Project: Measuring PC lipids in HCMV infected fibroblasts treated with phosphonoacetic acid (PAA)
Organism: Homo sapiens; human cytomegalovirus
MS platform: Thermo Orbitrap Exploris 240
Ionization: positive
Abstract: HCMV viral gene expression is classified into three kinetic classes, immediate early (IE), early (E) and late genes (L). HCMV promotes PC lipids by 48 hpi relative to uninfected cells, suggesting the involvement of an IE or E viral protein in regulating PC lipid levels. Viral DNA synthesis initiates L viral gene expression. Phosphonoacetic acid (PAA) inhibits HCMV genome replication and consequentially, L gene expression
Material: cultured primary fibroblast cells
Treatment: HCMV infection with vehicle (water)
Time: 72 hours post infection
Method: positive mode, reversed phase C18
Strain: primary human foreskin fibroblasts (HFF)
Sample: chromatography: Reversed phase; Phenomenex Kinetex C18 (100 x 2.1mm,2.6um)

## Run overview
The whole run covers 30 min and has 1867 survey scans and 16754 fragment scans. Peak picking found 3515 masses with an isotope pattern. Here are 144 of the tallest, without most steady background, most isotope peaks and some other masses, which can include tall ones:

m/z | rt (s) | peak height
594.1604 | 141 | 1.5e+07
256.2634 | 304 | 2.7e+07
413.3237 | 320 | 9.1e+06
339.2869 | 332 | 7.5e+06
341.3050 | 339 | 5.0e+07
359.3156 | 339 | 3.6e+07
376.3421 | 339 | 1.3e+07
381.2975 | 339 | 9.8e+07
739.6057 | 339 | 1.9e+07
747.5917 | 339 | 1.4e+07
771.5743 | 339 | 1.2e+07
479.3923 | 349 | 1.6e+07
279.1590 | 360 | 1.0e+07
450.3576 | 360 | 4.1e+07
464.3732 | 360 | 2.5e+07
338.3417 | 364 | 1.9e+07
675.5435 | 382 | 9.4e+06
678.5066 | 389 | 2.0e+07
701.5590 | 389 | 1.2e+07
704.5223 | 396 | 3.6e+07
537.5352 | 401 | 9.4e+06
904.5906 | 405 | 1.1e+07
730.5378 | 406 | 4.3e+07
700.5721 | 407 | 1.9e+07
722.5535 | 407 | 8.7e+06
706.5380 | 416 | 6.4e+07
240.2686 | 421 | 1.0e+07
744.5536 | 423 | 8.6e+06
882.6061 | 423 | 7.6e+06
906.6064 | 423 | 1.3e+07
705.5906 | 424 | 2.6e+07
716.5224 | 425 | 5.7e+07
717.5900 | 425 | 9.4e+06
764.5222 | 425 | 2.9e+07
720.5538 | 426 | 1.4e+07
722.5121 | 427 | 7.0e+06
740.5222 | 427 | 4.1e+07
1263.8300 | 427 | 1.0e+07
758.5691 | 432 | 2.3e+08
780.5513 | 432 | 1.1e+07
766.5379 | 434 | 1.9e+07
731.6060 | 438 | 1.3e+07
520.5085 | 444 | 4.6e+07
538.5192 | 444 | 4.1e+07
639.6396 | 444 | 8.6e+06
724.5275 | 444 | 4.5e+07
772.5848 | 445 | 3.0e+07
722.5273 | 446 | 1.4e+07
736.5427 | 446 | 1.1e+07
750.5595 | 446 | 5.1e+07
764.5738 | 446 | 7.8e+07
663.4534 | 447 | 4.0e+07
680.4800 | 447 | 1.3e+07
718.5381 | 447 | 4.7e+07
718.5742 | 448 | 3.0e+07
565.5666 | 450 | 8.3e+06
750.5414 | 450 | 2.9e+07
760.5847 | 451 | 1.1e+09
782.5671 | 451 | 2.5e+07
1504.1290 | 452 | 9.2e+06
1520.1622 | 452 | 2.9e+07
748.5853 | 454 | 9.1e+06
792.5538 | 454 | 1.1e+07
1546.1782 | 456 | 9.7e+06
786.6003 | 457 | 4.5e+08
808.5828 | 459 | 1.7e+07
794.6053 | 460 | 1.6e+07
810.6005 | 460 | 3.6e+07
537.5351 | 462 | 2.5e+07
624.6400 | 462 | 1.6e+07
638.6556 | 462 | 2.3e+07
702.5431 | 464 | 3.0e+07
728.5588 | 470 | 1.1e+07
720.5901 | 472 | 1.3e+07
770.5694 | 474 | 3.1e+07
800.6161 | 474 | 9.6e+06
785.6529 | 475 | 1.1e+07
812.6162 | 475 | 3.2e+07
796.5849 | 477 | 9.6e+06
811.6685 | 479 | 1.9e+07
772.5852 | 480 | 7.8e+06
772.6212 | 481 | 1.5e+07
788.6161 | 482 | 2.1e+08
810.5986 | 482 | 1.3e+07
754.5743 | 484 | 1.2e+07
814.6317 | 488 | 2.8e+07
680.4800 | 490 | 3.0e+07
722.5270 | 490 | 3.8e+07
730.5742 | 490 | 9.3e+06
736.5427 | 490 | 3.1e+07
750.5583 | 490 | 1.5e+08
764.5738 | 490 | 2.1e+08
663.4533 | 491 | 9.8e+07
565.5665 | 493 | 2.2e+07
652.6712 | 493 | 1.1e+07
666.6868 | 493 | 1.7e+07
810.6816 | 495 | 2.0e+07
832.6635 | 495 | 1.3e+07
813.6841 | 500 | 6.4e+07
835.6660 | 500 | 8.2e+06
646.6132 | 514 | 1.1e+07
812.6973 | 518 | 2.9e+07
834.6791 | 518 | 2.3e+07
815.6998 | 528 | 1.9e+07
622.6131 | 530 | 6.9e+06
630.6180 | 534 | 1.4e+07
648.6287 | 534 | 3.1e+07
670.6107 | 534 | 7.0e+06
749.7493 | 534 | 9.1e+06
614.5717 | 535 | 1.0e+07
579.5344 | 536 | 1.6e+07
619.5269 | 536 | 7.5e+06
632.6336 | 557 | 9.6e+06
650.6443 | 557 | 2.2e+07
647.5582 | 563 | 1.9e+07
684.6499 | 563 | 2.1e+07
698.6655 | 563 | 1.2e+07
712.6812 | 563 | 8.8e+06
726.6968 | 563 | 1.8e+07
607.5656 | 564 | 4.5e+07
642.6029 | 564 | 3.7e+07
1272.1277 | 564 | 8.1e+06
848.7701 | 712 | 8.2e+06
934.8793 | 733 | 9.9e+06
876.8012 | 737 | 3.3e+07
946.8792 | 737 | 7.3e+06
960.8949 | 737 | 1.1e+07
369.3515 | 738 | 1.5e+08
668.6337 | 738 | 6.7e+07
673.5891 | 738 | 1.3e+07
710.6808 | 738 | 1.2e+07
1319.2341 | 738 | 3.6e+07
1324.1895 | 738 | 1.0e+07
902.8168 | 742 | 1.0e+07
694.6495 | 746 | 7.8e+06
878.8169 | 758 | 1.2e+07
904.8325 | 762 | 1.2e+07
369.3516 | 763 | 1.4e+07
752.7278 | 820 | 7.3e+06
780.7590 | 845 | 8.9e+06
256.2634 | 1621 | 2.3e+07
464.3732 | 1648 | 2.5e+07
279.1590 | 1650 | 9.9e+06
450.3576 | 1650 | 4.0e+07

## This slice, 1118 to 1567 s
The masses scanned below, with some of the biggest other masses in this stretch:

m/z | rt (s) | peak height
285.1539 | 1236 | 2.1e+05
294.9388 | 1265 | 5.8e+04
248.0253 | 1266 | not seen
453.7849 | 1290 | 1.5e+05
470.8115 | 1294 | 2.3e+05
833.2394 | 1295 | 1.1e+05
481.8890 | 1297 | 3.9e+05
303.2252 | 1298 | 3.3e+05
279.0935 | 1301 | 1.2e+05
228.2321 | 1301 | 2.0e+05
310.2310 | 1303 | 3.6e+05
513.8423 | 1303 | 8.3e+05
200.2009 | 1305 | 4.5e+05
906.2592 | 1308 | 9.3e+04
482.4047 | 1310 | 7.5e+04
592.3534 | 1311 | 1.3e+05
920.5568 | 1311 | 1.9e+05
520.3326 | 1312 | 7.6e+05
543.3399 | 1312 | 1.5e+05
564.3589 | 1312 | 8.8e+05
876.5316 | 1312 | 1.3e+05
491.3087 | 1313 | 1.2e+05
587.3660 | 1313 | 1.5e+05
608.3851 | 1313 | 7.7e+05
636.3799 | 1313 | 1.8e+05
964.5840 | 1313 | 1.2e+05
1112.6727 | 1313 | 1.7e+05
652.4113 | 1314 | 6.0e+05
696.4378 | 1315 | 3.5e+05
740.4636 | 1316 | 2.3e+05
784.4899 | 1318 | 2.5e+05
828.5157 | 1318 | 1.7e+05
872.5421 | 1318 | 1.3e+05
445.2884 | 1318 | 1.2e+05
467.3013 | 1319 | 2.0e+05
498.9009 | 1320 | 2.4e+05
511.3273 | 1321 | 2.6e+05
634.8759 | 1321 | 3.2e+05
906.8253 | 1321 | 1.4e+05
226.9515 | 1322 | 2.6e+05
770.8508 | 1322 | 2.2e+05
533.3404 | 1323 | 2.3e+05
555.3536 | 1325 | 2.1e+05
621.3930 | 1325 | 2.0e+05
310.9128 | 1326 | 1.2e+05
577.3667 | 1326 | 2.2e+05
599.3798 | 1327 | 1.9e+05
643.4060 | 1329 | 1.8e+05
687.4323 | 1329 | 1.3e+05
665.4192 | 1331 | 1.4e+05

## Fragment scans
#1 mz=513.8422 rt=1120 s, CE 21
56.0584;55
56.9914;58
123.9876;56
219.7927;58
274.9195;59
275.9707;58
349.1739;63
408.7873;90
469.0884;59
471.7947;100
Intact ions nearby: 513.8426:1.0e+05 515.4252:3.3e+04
Likely inorganic or metal-containing ion. Confidence 0.65.

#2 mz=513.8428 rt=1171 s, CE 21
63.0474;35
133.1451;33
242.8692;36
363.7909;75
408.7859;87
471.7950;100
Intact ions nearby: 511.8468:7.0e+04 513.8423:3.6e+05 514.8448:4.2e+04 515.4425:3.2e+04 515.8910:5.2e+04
Likely inorganic or metal-containing ion. Confidence 0.80.

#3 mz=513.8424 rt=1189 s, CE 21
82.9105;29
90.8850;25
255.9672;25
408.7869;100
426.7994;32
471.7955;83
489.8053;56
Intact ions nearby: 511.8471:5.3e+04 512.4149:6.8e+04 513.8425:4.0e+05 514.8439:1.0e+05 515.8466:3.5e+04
Likely inorganic or metal-containing ion. This scan alone may not settle the call. Confidence 0.78.

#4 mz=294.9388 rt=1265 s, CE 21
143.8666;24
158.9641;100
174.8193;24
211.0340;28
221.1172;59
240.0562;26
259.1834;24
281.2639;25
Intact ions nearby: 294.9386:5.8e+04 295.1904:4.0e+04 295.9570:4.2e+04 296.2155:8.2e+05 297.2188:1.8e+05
Likely salt cluster ion. This scan alone may not settle the call. Confidence 0.93.

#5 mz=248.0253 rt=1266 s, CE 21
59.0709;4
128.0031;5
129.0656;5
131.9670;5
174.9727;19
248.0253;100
Ion C8H11ClN3O2S+, likely [M+H]+ of C8H10ClN3O2S; structure open. Confidence 0.73.
Peaks: 129.0656: C5H9N2O2+ (C3H2ClNS lost); 131.9670: C4H3ClNS+ (C4H8N2O2 lost); 174.9727: C5H4ClN2OS+ (C3H7NO lost); 248.0253: precursor

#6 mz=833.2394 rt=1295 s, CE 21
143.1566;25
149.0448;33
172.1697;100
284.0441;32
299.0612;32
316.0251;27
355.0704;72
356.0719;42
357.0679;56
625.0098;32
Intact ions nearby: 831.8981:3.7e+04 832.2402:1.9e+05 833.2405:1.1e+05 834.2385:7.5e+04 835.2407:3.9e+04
No annotation.

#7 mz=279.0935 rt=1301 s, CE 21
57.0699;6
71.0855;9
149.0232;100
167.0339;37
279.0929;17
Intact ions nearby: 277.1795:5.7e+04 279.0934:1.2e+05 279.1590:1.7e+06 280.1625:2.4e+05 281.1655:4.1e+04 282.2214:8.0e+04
No confident match or formula. The spectrum may be mixed.

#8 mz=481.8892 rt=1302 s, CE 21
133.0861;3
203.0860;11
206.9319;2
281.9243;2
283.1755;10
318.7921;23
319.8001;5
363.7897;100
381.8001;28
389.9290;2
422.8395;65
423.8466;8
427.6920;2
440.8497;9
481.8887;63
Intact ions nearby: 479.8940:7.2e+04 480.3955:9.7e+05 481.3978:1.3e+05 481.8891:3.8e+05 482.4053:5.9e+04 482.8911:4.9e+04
Likely inorganic or metal-containing ion. Confidence 0.80.

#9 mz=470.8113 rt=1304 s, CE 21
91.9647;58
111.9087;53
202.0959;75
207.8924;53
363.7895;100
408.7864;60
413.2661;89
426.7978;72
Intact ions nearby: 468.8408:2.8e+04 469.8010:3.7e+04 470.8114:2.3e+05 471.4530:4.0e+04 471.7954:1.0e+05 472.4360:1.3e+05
Likely inorganic or metal-containing ion. Confidence 0.65.

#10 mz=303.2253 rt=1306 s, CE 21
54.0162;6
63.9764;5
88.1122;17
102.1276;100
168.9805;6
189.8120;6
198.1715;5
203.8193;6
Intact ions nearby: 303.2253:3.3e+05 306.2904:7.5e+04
No confident match or formula.

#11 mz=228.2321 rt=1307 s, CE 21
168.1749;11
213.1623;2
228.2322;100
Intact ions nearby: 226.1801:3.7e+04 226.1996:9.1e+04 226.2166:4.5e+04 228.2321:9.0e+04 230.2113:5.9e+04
The ion is C14H30NO+. This scan alone may not settle the call. Confidence 0.90.
Peaks: 168.1749: C11H22N+ (C3H8O lost); 228.2322: precursor

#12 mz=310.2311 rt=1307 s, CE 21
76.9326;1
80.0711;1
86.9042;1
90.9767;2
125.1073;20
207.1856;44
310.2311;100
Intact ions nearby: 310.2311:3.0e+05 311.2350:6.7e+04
Best ion formula, uncertain: C17H32N3S+. Confidence 0.56.
Chance of each structure for C17H31N3S [M+H]+: N,N'-dicyclohexylthiomorpholine-4-carboximidamide, C1CCC(N=C(NC2CCCCC2)N2CCSCC2)CC1 (0.46); other (0.54)
Peaks: 125.1073: C7H13N2+ (C10H19NS lost); 207.1856: C13H23N2+ (C4H9NS lost); 310.2311: precursor

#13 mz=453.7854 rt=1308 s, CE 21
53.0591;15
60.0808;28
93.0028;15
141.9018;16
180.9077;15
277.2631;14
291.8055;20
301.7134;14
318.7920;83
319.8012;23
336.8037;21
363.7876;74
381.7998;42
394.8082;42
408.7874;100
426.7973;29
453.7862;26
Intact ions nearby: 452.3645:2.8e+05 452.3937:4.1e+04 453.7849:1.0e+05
Likely inorganic or metal-containing ion. Confidence 0.80.

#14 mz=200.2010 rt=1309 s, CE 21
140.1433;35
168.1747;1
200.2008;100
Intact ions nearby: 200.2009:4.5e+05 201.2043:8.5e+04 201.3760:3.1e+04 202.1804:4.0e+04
Ion C12H26NO+, likely [M+H]+ of C12H25NO; structure open. Confidence 0.76.
Peaks: 140.1433: C9H18N+ (C3H8O lost); 200.2008: precursor

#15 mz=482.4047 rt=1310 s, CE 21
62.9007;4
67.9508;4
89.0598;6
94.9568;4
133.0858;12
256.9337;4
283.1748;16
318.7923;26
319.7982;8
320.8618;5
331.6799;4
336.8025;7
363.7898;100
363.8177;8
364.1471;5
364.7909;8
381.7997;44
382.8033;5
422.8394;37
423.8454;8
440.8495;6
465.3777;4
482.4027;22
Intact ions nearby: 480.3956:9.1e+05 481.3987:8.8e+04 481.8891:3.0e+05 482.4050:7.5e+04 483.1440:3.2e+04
Best ion formula, uncertain: C25H56NO7+. The call may need more than this one scan. Some main peaks are unassigned, so the spectrum may be mixed. The spectrum may be mixed.

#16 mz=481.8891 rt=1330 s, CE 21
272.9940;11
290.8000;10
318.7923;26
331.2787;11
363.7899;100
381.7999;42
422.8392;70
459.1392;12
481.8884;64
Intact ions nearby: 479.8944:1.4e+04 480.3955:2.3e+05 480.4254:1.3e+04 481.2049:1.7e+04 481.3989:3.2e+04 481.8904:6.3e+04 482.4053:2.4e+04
Likely inorganic or metal-containing ion. Confidence 0.80. The spectrum may be mixed.

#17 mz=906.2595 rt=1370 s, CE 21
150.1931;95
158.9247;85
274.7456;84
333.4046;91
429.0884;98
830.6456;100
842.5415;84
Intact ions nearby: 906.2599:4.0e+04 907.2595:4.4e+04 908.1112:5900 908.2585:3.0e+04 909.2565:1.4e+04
Likely siloxane background ion. This scan alone may not settle the call. Confidence 0.93.

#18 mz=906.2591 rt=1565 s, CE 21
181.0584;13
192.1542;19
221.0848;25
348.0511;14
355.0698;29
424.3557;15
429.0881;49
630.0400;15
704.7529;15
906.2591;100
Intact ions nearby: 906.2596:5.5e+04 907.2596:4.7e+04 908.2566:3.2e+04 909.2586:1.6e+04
Likely siloxane background ion. This scan alone may not settle the call. Confidence 0.93.

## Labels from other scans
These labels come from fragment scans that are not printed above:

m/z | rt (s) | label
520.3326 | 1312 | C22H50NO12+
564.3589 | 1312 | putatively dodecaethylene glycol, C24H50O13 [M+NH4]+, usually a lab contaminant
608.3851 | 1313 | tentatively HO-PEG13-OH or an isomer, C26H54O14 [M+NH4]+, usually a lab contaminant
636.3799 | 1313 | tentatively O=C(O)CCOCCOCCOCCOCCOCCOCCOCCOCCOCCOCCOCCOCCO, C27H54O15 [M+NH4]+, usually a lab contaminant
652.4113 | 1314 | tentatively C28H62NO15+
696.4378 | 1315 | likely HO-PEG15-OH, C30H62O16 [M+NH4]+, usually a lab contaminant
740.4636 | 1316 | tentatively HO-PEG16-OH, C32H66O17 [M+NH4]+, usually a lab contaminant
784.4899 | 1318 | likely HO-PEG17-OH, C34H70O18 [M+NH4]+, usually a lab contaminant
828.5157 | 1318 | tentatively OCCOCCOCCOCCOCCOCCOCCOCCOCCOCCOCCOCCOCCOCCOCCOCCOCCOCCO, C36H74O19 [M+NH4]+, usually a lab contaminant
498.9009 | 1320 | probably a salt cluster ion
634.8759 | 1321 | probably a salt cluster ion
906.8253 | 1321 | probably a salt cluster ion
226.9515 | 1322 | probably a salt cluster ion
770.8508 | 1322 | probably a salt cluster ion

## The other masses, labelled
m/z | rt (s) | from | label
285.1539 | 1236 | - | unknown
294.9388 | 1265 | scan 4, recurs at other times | probably a salt cluster ion (perhaps background, or a peak's tail)
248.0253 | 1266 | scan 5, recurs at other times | probably C8H10ClN3O2S [M+H]+ (not in the survey scan, so doubtful) (perhaps background, or a peak's tail)
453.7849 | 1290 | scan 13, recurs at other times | probably an inorganic or metal-containing ion (perhaps background, or a peak's tail)
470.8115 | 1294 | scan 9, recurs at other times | probably an inorganic or metal-containing ion (perhaps background, or a peak's tail)
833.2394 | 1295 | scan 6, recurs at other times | unknown (perhaps background, or a peak's tail)
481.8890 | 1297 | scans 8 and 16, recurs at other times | probably an inorganic or metal-containing ion (perhaps background, or a peak's tail)
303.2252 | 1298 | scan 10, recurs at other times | unknown (perhaps background, or a peak's tail)
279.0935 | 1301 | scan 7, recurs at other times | unknown (perhaps background, or a peak's tail)
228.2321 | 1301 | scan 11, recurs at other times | probably C14H30NO+ (perhaps background, or a peak's tail)
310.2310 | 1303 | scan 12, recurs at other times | tentatively C17H32N3S+ (perhaps background, or a peak's tail)
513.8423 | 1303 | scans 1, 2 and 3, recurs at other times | probably an inorganic or metal-containing ion (perhaps background, or a peak's tail)
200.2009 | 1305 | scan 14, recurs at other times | probably C12H25NO [M+H]+ (perhaps background, or a peak's tail)
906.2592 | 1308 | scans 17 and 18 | probably a siloxane background ion
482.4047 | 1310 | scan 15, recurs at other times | tentatively C25H56NO7+ (the spectrum may be mixed) (perhaps background, or a peak's tail)
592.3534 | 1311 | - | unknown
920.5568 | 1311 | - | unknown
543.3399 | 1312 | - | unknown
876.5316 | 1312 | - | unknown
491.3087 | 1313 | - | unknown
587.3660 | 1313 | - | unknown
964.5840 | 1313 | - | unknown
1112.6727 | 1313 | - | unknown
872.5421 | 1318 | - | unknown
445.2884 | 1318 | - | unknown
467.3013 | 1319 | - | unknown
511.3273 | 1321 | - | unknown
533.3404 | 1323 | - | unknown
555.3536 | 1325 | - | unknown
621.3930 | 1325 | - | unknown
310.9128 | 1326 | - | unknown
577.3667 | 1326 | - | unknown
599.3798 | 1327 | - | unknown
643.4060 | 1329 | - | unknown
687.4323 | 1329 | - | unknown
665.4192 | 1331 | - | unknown